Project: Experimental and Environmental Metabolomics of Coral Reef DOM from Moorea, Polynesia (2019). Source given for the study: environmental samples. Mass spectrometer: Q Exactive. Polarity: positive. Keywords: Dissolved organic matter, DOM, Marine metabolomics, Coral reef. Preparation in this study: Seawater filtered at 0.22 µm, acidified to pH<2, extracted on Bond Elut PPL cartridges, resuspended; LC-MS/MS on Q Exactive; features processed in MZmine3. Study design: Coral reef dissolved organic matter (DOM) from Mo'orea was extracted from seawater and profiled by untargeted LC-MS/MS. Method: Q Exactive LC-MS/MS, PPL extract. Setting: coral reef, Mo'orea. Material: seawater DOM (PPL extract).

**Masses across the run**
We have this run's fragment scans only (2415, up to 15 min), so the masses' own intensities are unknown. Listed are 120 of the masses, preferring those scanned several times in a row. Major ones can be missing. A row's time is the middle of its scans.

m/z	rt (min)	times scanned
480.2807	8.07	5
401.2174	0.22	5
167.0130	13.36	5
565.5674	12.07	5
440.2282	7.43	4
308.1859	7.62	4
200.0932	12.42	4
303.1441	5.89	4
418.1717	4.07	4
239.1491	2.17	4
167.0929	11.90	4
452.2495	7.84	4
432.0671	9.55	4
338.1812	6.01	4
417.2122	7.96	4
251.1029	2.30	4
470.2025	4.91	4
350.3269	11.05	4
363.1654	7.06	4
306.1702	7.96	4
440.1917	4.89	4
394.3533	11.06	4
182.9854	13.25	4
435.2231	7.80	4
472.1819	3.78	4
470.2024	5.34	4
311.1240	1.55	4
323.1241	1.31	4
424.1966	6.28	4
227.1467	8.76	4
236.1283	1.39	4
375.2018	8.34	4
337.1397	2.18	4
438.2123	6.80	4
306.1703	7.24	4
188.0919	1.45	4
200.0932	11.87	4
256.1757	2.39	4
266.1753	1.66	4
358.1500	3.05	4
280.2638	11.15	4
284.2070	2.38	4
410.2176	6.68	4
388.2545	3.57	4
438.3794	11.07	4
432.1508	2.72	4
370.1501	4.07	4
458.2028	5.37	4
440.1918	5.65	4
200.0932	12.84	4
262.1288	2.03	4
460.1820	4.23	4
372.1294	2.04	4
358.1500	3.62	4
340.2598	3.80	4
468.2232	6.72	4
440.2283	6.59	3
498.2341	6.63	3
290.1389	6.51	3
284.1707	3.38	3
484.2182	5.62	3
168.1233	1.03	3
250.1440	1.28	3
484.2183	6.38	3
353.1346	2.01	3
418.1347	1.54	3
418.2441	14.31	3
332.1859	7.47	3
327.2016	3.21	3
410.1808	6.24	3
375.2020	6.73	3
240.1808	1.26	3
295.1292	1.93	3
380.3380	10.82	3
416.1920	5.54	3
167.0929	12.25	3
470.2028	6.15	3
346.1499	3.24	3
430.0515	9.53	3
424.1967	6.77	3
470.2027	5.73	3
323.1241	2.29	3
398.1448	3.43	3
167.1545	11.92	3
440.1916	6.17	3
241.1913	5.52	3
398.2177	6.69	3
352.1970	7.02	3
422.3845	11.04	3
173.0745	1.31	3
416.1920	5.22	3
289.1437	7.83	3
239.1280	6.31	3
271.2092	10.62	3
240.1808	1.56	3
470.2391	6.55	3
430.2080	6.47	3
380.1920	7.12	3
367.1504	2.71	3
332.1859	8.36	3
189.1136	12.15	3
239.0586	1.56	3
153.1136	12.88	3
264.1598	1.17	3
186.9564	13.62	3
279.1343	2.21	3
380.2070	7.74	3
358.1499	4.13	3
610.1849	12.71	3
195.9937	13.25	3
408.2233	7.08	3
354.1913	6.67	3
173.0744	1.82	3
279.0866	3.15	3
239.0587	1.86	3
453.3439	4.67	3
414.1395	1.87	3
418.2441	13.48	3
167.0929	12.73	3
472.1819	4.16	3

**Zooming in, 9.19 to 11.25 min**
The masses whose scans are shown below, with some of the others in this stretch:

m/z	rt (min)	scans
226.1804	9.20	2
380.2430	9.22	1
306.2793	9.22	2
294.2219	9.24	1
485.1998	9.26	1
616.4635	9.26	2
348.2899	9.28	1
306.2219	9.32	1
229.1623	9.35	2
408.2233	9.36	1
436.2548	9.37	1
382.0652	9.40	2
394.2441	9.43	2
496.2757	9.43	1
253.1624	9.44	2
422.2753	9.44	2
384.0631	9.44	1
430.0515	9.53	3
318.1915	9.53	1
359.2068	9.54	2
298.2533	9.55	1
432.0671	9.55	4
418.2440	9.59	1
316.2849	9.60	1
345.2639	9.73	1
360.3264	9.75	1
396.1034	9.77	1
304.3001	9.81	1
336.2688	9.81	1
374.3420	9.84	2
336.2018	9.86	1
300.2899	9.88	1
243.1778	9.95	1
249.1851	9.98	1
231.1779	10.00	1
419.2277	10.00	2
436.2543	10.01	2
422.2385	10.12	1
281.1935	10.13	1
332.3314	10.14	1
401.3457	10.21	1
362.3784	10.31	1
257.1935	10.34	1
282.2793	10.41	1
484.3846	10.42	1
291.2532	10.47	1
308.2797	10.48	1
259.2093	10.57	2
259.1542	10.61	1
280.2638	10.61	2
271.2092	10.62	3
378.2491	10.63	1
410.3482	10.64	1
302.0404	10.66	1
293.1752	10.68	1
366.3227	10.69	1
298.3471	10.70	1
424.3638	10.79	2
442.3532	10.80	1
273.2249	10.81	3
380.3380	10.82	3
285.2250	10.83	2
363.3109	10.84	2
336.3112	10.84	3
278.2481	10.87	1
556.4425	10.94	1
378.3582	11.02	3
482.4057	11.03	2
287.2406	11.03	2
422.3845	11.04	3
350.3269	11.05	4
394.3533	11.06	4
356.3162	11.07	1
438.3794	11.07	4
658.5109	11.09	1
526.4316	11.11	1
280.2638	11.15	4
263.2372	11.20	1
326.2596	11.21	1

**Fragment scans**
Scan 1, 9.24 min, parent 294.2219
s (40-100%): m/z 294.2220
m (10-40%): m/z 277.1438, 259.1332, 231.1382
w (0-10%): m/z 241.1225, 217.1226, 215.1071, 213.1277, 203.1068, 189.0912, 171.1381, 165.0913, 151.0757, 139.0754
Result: Not annotated.

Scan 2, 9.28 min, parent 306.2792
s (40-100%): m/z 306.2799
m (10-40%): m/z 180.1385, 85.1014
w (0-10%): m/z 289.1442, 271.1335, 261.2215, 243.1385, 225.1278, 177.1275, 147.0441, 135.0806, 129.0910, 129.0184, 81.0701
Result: Ion C20H36NO+, likely [M+H]+ of C20H35NO; structure open. Confidence 0.70.
Assigned peaks:
- m/z 81.0701 C6H9+
- m/z 85.1014 C6H13+
- m/z 135.0806 C9H11O+
- m/z 177.1275 C12H17O+
- m/z 180.1385 C11H18NO+
- m/z 261.2215 C18H29O+ (C2H7N lost)
- m/z 306.2799 C20H36NO+ precursor

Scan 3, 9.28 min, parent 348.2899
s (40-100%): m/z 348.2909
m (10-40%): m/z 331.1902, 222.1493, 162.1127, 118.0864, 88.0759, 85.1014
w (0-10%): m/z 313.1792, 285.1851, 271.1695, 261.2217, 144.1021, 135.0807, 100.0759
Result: Ion formula probably C22H38NO2+. Confidence 0.79.
Assigned peaks:
- m/z 85.1014 C6H13+
- m/z 88.0759 C4H10NO+
- m/z 100.0759 C5H10NO+
- m/z 118.0864 C5H12NO2+
- m/z 135.0807 C9H11O+
- m/z 144.1021 C7H14NO2+
- m/z 222.1493 C13H20NO2+
- m/z 261.2217 C18H29O+ (C4H9NO lost)
- m/z 348.2909 C22H38NO2+ precursor

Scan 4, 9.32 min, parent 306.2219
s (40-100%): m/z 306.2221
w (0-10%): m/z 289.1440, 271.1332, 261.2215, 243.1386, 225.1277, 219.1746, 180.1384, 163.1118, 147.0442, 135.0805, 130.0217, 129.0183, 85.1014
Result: Fragments with one fitting formula: 85.1014 C6H13+.

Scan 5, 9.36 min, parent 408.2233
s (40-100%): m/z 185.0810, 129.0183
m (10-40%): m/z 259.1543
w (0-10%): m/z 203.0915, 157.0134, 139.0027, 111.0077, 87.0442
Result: Tentatively CCCCOC(=O)CC(O)(CC(=O)OCC(=O)OCC)C(=O)OCCCC or a related isomer (C18H30O9, [M+NH4]+). Confidence 0.51. Likely class: Carboxylic acids and derivatives.
Assigned peaks:
- m/z 87.0442 C4H7O2+
- m/z 111.0077 C5H3O3+
- m/z 129.0183 C5H5O4+
- m/z 157.0134 C6H5O5+
- m/z 185.0810 C9H13O4+
- m/z 203.0915 C9H15O5+
- m/z 259.1543 C13H23O5+
Candidates for C18H30O9 [M+NH4]+, with the chance of each:
- CCCCOC(=O)CC(O)(CC(=O)OCC(=O)OCC)C(=O)OCCCC (0.09)
- CCCCOC(=O)CC(O)(CC(=O)OCCCC)C(=O)OCC(=O)OCC (0.07)
- CCCCOC(=O)CC(O)(CC(=O)OCCCC(=O)O)C(=O)OCCCC (in silico) (0.06)
- CCCCOC(=O)CC(CC(=O)OCCCC)(OC(=O)OCC)C(=O)OC (0.04)
- none of these (0.74)

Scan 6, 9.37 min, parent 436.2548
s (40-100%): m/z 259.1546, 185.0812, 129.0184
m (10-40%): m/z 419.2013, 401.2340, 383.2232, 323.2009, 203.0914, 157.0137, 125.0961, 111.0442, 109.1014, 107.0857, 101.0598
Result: Tentatively CCCCOC(=O)COC(=O)CC(O)(CC(=O)OCCCC)C(=O)OCCCC or a related isomer (C20H34O9, [M+NH4]+). Confidence 0.51. Likely class: Carboxylic acids and derivatives.
Assigned peaks:
- m/z 101.0598 C5H9O2+
- m/z 107.0857 C8H11+
- m/z 109.1014 C8H13+
- m/z 111.0442 C6H7O2+
- m/z 125.0961 C8H13O+
- m/z 129.0184 C5H5O4+
- m/z 157.0137 C6H5O5+
- m/z 185.0812 C9H13O4+
- m/z 203.0914 C9H15O5+
- m/z 259.1546 C13H23O5+
Candidates for C20H34O9 [M+NH4]+, with the chance of each:
- CCCCOC(=O)COC(=O)CC(O)(CC(=O)OCCCC)C(=O)OCCCC (0.14)
- CCCCOC(=O)COC(=O)C(O)(CC(=O)OCCCC)CC(=O)OCCCC (0.06)
- none of these (0.80)

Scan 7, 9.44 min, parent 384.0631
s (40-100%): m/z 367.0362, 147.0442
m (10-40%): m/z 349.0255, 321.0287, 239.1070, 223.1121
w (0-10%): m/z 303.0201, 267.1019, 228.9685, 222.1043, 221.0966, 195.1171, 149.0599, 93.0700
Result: Neutral losses: NH3 to 367.0362, H2O + NH3 to 349.0255. Tentative formulas, best first: C19H15NO6P+, score 0.76. Assuming C19H15NO6P+: fragments: 367.0362 C19H12O6P+, 349.0255 C19H10O5P+, 267.1019 C17H15O3+, 239.1070 C16H15O2+, 223.1121 C16H15O+, 221.0966 C16H13O+, 149.0599 C9H9O2+, 147.0442 C9H7O2+, 93.0700 C7H9+.

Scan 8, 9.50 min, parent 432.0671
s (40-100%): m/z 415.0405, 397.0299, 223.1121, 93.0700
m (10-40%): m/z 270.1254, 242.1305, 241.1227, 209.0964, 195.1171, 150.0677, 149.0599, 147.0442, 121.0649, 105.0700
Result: Ion formula probably C18H19BrN5O3+. Confidence 0.65.
Assigned peaks:
- m/z 93.0700 C7H9+
- m/z 105.0700 C8H9+
- m/z 121.0649 C8H9O+
- m/z 147.0442 C9H7O2+
- m/z 149.0599 C9H9O2+
- m/z 150.0677 C9H10O2+•
- m/z 195.1171 C15H15+
- m/z 209.0964 C15H13O+
- m/z 397.0299 C18H14BrN4O2+ (H2O + NH3 lost)
- m/z 415.0405 C18H16BrN4O3+ (NH3 lost)

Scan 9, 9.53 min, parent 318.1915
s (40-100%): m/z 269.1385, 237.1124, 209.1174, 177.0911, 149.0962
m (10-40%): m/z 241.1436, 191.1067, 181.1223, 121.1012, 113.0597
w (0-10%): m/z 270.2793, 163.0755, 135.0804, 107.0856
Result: Ion C15H28NO6+, likely [M+NH4]+ of C15H24O6; structure open. Confidence 1.00.
Assigned peaks:
- m/z 107.0856 C8H11+
- m/z 113.0597 C6H9O2+
- m/z 121.1012 C9H13+
- m/z 135.0804 C9H11O+
- m/z 149.0962 C10H13O+
- m/z 163.0755 C10H11O2+
- m/z 181.1223 C11H17O2+
- m/z 191.1067 C12H15O2+
- m/z 209.1174 C12H17O3+
- m/z 237.1124 C13H17O4+
- m/z 241.1436 C13H21O4+ (C2H7NO2 lost)
- m/z 269.1385 C14H21O5+

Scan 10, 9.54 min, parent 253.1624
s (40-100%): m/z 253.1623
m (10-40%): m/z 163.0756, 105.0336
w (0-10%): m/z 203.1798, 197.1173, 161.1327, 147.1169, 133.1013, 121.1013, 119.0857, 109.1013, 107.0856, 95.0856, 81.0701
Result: Fragments with one fitting formula: 161.1327 C12H17+, 147.1169 C11H15+, 133.1013 C10H13+, 121.1013 C9H13+, 119.0857 C9H11+, 109.1013 C8H13+, 107.0856 C8H11+, 95.0856 C7H11+, 81.0701 C6H9+.

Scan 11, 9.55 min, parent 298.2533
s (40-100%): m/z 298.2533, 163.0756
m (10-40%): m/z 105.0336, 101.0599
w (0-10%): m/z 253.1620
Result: Ion formula probably C21H32N+. May be an in-source fragment.

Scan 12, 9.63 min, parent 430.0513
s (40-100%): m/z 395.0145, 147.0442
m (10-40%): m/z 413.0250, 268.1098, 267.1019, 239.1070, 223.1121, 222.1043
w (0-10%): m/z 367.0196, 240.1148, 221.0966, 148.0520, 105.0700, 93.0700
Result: Neutral losses: NH3 to 413.0250, H2O + NH3 to 395.0145. Fragments with one fitting formula: 93.0700 C7H9+.

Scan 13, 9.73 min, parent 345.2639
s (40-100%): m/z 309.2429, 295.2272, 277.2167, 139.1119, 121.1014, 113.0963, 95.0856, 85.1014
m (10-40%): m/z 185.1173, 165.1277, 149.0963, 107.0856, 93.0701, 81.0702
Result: A weak lead: FA 18:1;O3 methyl ester, C19H36O5, [M+H]+. Confidence 0.54.
Assigned peaks:
- m/z 81.0702 C6H9+
- m/z 85.1014 C6H13+
- m/z 93.0701 C7H9+
- m/z 95.0856 C7H11+
- m/z 107.0856 C8H11+
- m/z 113.0963 C7H13O+
- m/z 121.1014 C9H13+
- m/z 139.1119 C9H15O+
- m/z 149.0963 C10H13O+
- m/z 165.1277 C11H17O+
- m/z 185.1173 C10H17O3+
- m/z 277.2167 C18H29O2+
- m/z 295.2272 C18H31O3+
- m/z 309.2429 C19H33O3+ (2 H2O lost)

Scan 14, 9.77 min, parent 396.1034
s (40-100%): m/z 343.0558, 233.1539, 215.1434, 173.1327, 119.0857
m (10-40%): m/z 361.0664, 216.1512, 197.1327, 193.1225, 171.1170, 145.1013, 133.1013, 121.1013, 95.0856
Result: Neutral losses: H2O + NH3 to 361.0664. Fragments with one fitting formula: 173.1327 C13H17+, 171.1170 C13H15+, 145.1013 C11H13+, 133.1013 C10H13+, 121.1013 C9H13+, 119.0857 C9H11+, 95.0856 C7H11+.

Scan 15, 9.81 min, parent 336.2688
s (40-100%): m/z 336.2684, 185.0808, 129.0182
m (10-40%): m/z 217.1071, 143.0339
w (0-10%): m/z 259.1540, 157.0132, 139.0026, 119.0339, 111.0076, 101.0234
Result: Fragments with one fitting formula: 129.0182 C5H5O4+.

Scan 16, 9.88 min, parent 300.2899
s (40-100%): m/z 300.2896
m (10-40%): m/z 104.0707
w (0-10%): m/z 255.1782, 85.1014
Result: Ion C18H38NO2+, likely [M+H]+ of C18H37NO2; structure open. Confidence 0.81.
Assigned peaks:
- m/z 85.1014 C6H13+
- m/z 104.0707 C4H10NO2+
- m/z 300.2896 C18H38NO2+ precursor
Candidates, with the chance of each:
- carboxymethyl-dimethyl-tetradecylazanium, CCCCCCCCCCCCCC[N+](C)(C)CC(=O)O as [M]+ (0.04)
- tetradecyl 4-aminobutanoate, CCCCCCCCCCCCCCOC(=O)CCCN as [M+H]+ (0.03)
- laurcetium, CCCCCCCCCCCC[N+](C)(C)CC(=O)OCC as [M]+ (0.03)
- none of these (0.90)

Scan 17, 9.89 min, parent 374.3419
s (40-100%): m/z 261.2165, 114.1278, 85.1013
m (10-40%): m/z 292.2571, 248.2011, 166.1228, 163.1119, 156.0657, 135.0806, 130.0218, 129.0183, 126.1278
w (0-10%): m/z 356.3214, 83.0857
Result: Ion C25H44NO+, likely [M+H]+ of C25H43NO; structure open. Confidence 0.84.
Assigned peaks:
- m/z 83.0857 C6H11+
- m/z 85.1013 C6H13+
- m/z 114.1278 C7H16N+
- m/z 126.1278 C8H16N+
- m/z 135.0806 C9H11O+
- m/z 163.1119 C11H15O+
- m/z 166.1228 C10H16NO+
- m/z 248.2011 C16H26NO+

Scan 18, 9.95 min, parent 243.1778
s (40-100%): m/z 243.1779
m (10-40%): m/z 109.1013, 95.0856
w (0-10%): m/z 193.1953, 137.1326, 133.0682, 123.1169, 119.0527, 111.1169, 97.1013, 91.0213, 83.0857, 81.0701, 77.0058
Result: Ion C14H27OS+, likely [M+H]+ of C14H26OS; structure open. Confidence 0.79.
Assigned peaks:
- m/z 77.0058 C2H5OS+
- m/z 81.0701 C6H9+
- m/z 83.0857 C6H11+
- m/z 91.0213 C3H7OS+
- m/z 95.0856 C7H11+
- m/z 97.1013 C7H13+
- m/z 109.1013 C8H13+
- m/z 111.1169 C8H15+
- m/z 119.0527 C5H11OS+
- m/z 123.1169 C9H15+
- m/z 133.0682 C6H13OS+
- m/z 137.1326 C10H17+
- m/z 193.1953 C14H25+ (H2OS lost)
- m/z 243.1779 C14H27OS+ precursor

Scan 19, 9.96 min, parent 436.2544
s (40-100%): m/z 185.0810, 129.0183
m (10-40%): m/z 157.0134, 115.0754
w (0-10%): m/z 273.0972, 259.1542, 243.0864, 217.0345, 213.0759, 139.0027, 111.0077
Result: Tentatively CCCCOC(=O)COC(=O)CC(O)(CC(=O)OCCCC)C(=O)OCCCC or a related isomer (C20H34O9, [M+NH4]+). Confidence 0.52. Likely class: Carboxylic acids and derivatives.
Assigned peaks:
- m/z 115.0754 C6H11O2+
- m/z 129.0183 C5H5O4+
- m/z 157.0134 C6H5O5+
- m/z 185.0810 C9H13O4+
- m/z 217.0345 C8H9O7+
- m/z 259.1542 C13H23O5+

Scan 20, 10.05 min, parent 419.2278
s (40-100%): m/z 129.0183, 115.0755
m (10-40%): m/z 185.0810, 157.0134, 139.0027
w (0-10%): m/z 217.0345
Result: Elutes with scan 19, and together they fit one molecule, C20H34O9, as [M+NH4]+ there and [M+H]+ here. Tentatively CCCCOC(=O)COC(=O)CC(O)(CC(=O)OCCCC)C(=O)OCCCC or a related isomer (C20H34O9, [M+H]+). Confidence 0.51. Likely class: Carboxylic acids and derivatives.
Assigned peaks:
- m/z 115.0755 C6H11O2+
- m/z 129.0183 C5H5O4+
- m/z 157.0134 C6H5O5+
- m/z 185.0810 C9H13O4+

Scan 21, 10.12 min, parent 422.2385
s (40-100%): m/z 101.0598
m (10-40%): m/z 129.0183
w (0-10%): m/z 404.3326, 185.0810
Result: Ion C19H36NO9+, likely [M+NH4]+ of C19H32O9; structure open. Confidence 0.78. Likely class: Carboxylic acids and derivatives.
Assigned peaks:
- m/z 101.0598 C5H9O2+
- m/z 129.0183 C5H5O4+
- m/z 185.0810 C9H13O4+

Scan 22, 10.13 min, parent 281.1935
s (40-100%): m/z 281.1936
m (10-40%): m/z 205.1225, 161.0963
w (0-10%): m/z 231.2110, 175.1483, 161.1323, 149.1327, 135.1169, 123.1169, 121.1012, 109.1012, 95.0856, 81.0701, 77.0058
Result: Fragments with one fitting formula: 161.1323 C12H17+, 149.1327 C11H17+, 135.1169 C10H15+, 123.1169 C9H15+, 121.1012 C9H13+, 109.1012 C8H13+, 95.0856 C7H11+, 81.0701 C6H9+.

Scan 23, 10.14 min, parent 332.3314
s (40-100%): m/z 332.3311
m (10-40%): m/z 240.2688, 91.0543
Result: Tentatively Benzyl-dimethyl-tetradecylammonium, CCCCCCCCCCCCCC[N+](C)(C)Cc1ccccc1 or a related isomer (C23H42N, [M]+). Confidence 0.64. Likely class: Benzene and substituted derivatives.
Assigned peaks:
- m/z 91.0543 C7H7+
- m/z 240.2688 C16H34N+ (C7H8 lost)
- m/z 332.3311 C23H42N+ precursor
Candidates for C23H42N [M]+, with the chance of each:
- Benzyl-dimethyl-tetradecylammonium, CCCCCCCCCCCCCC[N+](C)(C)Cc1ccccc1 (0.32)
- none of these (0.68)

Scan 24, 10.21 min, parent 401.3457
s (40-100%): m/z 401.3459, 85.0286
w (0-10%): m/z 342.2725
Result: Ion formula probably C23H46NO4+. What was isolated is the M+1 isotope of that ion. Confidence 0.82.

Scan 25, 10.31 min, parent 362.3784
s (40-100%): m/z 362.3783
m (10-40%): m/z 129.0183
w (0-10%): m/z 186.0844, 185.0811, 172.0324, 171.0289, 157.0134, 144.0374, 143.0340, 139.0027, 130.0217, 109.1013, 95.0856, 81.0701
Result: Fragments with one fitting formula: 157.0134 C6H5O5+, 143.0340 C6H7O4+, 129.0183 C5H5O4+, 109.1013 C8H13+, 95.0856 C7H11+, 81.0701 C6H9+.

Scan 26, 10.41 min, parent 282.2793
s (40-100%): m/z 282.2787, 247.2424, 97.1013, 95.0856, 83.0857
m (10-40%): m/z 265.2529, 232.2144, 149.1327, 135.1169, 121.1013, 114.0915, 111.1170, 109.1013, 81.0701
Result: A weak lead: FA 18:1 amide, C18H35NO, [M+H]+. Confidence 0.63.
Assigned peaks:
- m/z 81.0701 C6H9+
- m/z 83.0857 C6H11+
- m/z 95.0856 C7H11+
- m/z 97.1013 C7H13+
- m/z 109.1013 C8H13+
- m/z 111.1170 C8H15+
- m/z 114.0915 C6H12NO+
- m/z 121.1013 C9H13+
- m/z 135.1169 C10H15+
- m/z 149.1327 C11H17+
- m/z 247.2424 C18H31+ (H2O + NH3 lost)
- m/z 265.2529 C18H33O+ (NH3 lost)
- m/z 282.2787 C18H36NO+ precursor

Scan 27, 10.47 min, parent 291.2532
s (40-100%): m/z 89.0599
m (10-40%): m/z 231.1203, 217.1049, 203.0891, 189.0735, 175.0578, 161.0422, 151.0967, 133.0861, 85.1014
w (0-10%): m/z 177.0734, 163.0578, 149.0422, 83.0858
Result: Tentatively 2-[2-(2-decoxyethoxy)ethoxy]ethanol, CCCCCCCCCCOCCOCCOCCO or a related isomer (C16H34O4, [M+H]+). Confidence 0.54. Likely class: Organooxygen compounds.
Assigned peaks:
- m/z 83.0858 C6H11+
- m/z 85.1014 C6H13+
- m/z 151.0967 C6H15O4+

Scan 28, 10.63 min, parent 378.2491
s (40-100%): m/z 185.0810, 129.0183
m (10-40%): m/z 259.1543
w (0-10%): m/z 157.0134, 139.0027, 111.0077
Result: Neutral formula C18H32O7 ([M+NH4]+); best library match Tributyl citrate, SMILES C(CCC)OC(=O)CC(O)(CC(=O)OCCCC)C(=O)OCCCC. (Organic acids and derivatives > Carboxylic acids and derivatives).
Assigned peaks:
- m/z 111.0077 C5H3O3+
- m/z 129.0183 C5H5O4+
- m/z 157.0134 C6H5O5+
- m/z 185.0810 C9H13O4+
- m/z 259.1543 C13H23O5+

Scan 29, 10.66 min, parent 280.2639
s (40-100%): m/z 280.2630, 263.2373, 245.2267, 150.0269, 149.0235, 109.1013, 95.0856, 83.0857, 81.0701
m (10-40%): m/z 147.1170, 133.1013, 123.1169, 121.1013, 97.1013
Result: Ion formula C18H34NO+; adduct and structure open. Confidence 0.99.
Assigned peaks:
- m/z 81.0701 C6H9+
- m/z 83.0857 C6H11+
- m/z 95.0856 C7H11+
- m/z 97.1013 C7H13+
- m/z 109.1013 C8H13+
- m/z 121.1013 C9H13+
- m/z 123.1169 C9H15+
- m/z 133.1013 C10H13+
- m/z 147.1170 C11H15+
- m/z 245.2267 C18H29+ (H2O + NH3 lost)
- m/z 263.2373 C18H31O+ (NH3 lost)
- m/z 280.2630 C18H34NO+ precursor

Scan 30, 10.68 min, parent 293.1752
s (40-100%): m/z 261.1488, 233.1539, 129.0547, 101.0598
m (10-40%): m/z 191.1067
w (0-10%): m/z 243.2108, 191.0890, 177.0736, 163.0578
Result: Ion C17H25O4+, likely [M+H]+ of C17H24O4; structure open. Confidence 1.00.
Assigned peaks:
- m/z 101.0598 C5H9O2+
- m/z 129.0547 C6H9O3+
- m/z 191.1067 C12H15O2+
- m/z 233.1539 C15H21O2+ (C2H4O2 lost)
- m/z 261.1488 C16H21O3+ (CH4O lost)
Candidates for C17H24O4 [M+H]+, with the chance of each:
- COC(=O)CCCC(=O)c1cc(C(C)C)c(OC)cc1C (0.11)
- methyl 5-(4-ethoxy-2,3,6-trimethylphenyl)-5-oxopentanoate, CCOc1cc(C)c(C(=O)CCCC(=O)OC)c(C)c1C (0.06)
- none of these (0.83)

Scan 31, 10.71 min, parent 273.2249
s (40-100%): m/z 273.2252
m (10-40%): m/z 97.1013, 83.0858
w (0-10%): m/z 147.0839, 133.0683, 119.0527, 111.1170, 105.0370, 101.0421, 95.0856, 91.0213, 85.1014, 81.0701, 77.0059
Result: Ion C16H33OS+, likely [M+H]+ of C16H32OS; structure open. Confidence 0.90.
Assigned peaks:
- m/z 77.0059 C2H5OS+
- m/z 81.0701 C6H9+
- m/z 83.0858 C6H11+
- m/z 85.1014 C6H13+
- m/z 91.0213 C3H7OS+
- m/z 95.0856 C7H11+
- m/z 97.1013 C7H13+
- m/z 101.0421 C5H9S+
- m/z 105.0370 C4H9OS+
- m/z 111.1170 C8H15+
- m/z 119.0527 C5H11OS+
- m/z 133.0683 C6H13OS+
- m/z 147.0839 C7H15OS+
- m/z 273.2252 C16H33OS+ precursor

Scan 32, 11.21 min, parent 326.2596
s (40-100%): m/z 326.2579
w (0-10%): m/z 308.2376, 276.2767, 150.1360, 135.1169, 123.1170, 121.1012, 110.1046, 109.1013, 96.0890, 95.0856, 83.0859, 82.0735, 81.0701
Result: Fragments with one fitting formula: 135.1169 C10H15+, 123.1170 C9H15+, 121.1012 C9H13+, 109.1013 C8H13+, 95.0856 C7H11+, 83.0859 C6H11+, 81.0701 C6H9+. Tentative formulas, best first: C21H32N3+, score 0.17.

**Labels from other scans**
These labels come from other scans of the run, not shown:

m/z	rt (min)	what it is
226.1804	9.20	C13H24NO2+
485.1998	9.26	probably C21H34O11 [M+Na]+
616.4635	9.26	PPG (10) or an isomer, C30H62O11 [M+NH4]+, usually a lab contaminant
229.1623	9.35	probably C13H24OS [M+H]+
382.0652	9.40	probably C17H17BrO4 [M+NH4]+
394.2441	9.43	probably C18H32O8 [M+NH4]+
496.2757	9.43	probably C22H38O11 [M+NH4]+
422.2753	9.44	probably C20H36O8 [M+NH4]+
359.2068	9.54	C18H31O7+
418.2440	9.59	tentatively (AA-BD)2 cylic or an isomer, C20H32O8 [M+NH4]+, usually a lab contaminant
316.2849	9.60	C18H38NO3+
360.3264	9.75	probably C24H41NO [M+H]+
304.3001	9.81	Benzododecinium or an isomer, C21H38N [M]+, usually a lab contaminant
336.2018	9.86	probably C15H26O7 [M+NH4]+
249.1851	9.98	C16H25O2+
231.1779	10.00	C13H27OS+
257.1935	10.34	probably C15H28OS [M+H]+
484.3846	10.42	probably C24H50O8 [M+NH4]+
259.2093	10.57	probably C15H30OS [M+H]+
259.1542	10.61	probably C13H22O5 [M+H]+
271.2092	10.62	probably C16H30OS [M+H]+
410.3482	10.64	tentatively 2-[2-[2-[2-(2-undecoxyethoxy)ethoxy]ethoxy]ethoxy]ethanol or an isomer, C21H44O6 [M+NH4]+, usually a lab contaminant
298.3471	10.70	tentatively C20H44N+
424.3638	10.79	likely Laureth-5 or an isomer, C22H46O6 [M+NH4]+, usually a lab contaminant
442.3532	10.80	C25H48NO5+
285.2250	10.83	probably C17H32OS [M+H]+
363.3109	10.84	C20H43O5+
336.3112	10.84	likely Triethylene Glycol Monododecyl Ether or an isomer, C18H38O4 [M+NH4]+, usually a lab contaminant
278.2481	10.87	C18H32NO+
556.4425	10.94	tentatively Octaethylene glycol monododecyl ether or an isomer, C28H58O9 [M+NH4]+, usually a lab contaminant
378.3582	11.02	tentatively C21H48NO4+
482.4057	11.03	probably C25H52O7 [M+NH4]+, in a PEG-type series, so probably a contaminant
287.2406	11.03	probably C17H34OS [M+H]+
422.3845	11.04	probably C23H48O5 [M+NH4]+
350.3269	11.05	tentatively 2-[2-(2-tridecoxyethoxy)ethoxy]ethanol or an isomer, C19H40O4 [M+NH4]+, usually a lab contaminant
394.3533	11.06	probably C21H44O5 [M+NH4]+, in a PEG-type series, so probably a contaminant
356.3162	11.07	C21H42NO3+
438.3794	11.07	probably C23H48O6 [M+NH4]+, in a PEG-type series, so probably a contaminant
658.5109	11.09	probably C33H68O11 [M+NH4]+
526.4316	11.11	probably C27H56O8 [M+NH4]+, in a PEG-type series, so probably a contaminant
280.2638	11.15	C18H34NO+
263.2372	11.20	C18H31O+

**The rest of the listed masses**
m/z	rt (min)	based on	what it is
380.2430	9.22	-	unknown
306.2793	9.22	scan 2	probably C20H35NO [M+H]+
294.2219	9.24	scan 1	unknown
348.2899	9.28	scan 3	tentatively C22H38NO2+
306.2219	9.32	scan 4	unknown
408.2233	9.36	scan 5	tentatively CCCCOC(=O)CC(O)(CC(=O)OCC(=O)OCC)C(=O)OCCCC or an isomer, C18H30O9 [M+NH4]+
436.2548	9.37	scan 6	tentatively CCCCOC(=O)COC(=O)CC(O)(CC(=O)OCCCC)C(=O)OCCCC or an isomer, C20H34O9 [M+NH4]+, usually a lab contaminant
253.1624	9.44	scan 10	unknown
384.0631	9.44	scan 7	unknown
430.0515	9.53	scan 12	unknown
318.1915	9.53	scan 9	probably C15H24O6 [M+NH4]+
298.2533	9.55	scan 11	tentatively C21H32N+
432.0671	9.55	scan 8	tentatively C18H19BrN5O3+
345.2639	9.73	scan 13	tentatively FA 18:1;O3 methyl ester, C19H36O5 [M+H]+
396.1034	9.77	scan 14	unknown
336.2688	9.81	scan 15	unknown
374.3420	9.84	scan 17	probably C25H43NO [M+H]+
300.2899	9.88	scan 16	probably C18H37NO2 [M+H]+
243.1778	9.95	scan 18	probably C14H26OS [M+H]+
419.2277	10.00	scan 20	tentatively CCCCOC(=O)COC(=O)CC(O)(CC(=O)OCCCC)C(=O)OCCCC or an isomer, C20H34O9 [M+H]+, usually a lab contaminant
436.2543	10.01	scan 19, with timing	probably [M+NH4]+ of the molecule that gives 419.2277 (C20H34O9), usually a lab contaminant
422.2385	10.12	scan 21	probably C19H32O9 [M+NH4]+
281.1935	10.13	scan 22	unknown
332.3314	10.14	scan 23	tentatively Benzyl-dimethyl-tetradecylammonium or an isomer, C23H42N [M]+, usually a lab contaminant
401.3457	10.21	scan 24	perhaps an isotope peak of C23H46NO4+
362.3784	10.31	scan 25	unknown
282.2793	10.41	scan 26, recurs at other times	tentatively FA 18:1 amide, C18H35NO [M+H]+, usually a lab contaminant (perhaps background, or a peak's tail)
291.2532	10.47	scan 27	tentatively 2-[2-(2-decoxyethoxy)ethoxy]ethanol or an isomer, C16H34O4 [M+H]+, usually a lab contaminant
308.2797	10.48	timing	probably [M+NH4]+ of the molecule that gives 291.2532 (tentatively 2-[2-(2-decoxyethoxy)ethoxy]ethanol or an isomer), usually a lab contaminant
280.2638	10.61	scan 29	C18H34NO+
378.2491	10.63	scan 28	putatively Tributyl citrate, C18H32O7 [M+NH4]+, usually a lab contaminant
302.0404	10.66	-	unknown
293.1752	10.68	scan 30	probably C17H24O4 [M+H]+
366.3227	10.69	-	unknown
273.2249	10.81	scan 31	probably C16H32OS [M+H]+
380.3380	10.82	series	likely a PEG-type polymer or detergent, one of a series with steps of C2H4O
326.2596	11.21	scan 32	unknown

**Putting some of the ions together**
- At 10.00 min, 2 masses probably come from one molecule, tentatively CCCCOC(=O)COC(=O)CC(O)(CC(=O)OCCCC)C(=O)OCCCC or an isomer (C20H34O9), usually a lab contaminant: 419.2277 [M+H]+ and 436.2543 [M+NH4]+.
- At 10.47 min, 2 masses probably come from one molecule, tentatively 2-[2-(2-decoxyethoxy)ethoxy]ethanol or an isomer (C16H34O4), usually a lab contaminant: 291.2532 [M+H]+ and 308.2797 [M+NH4]+.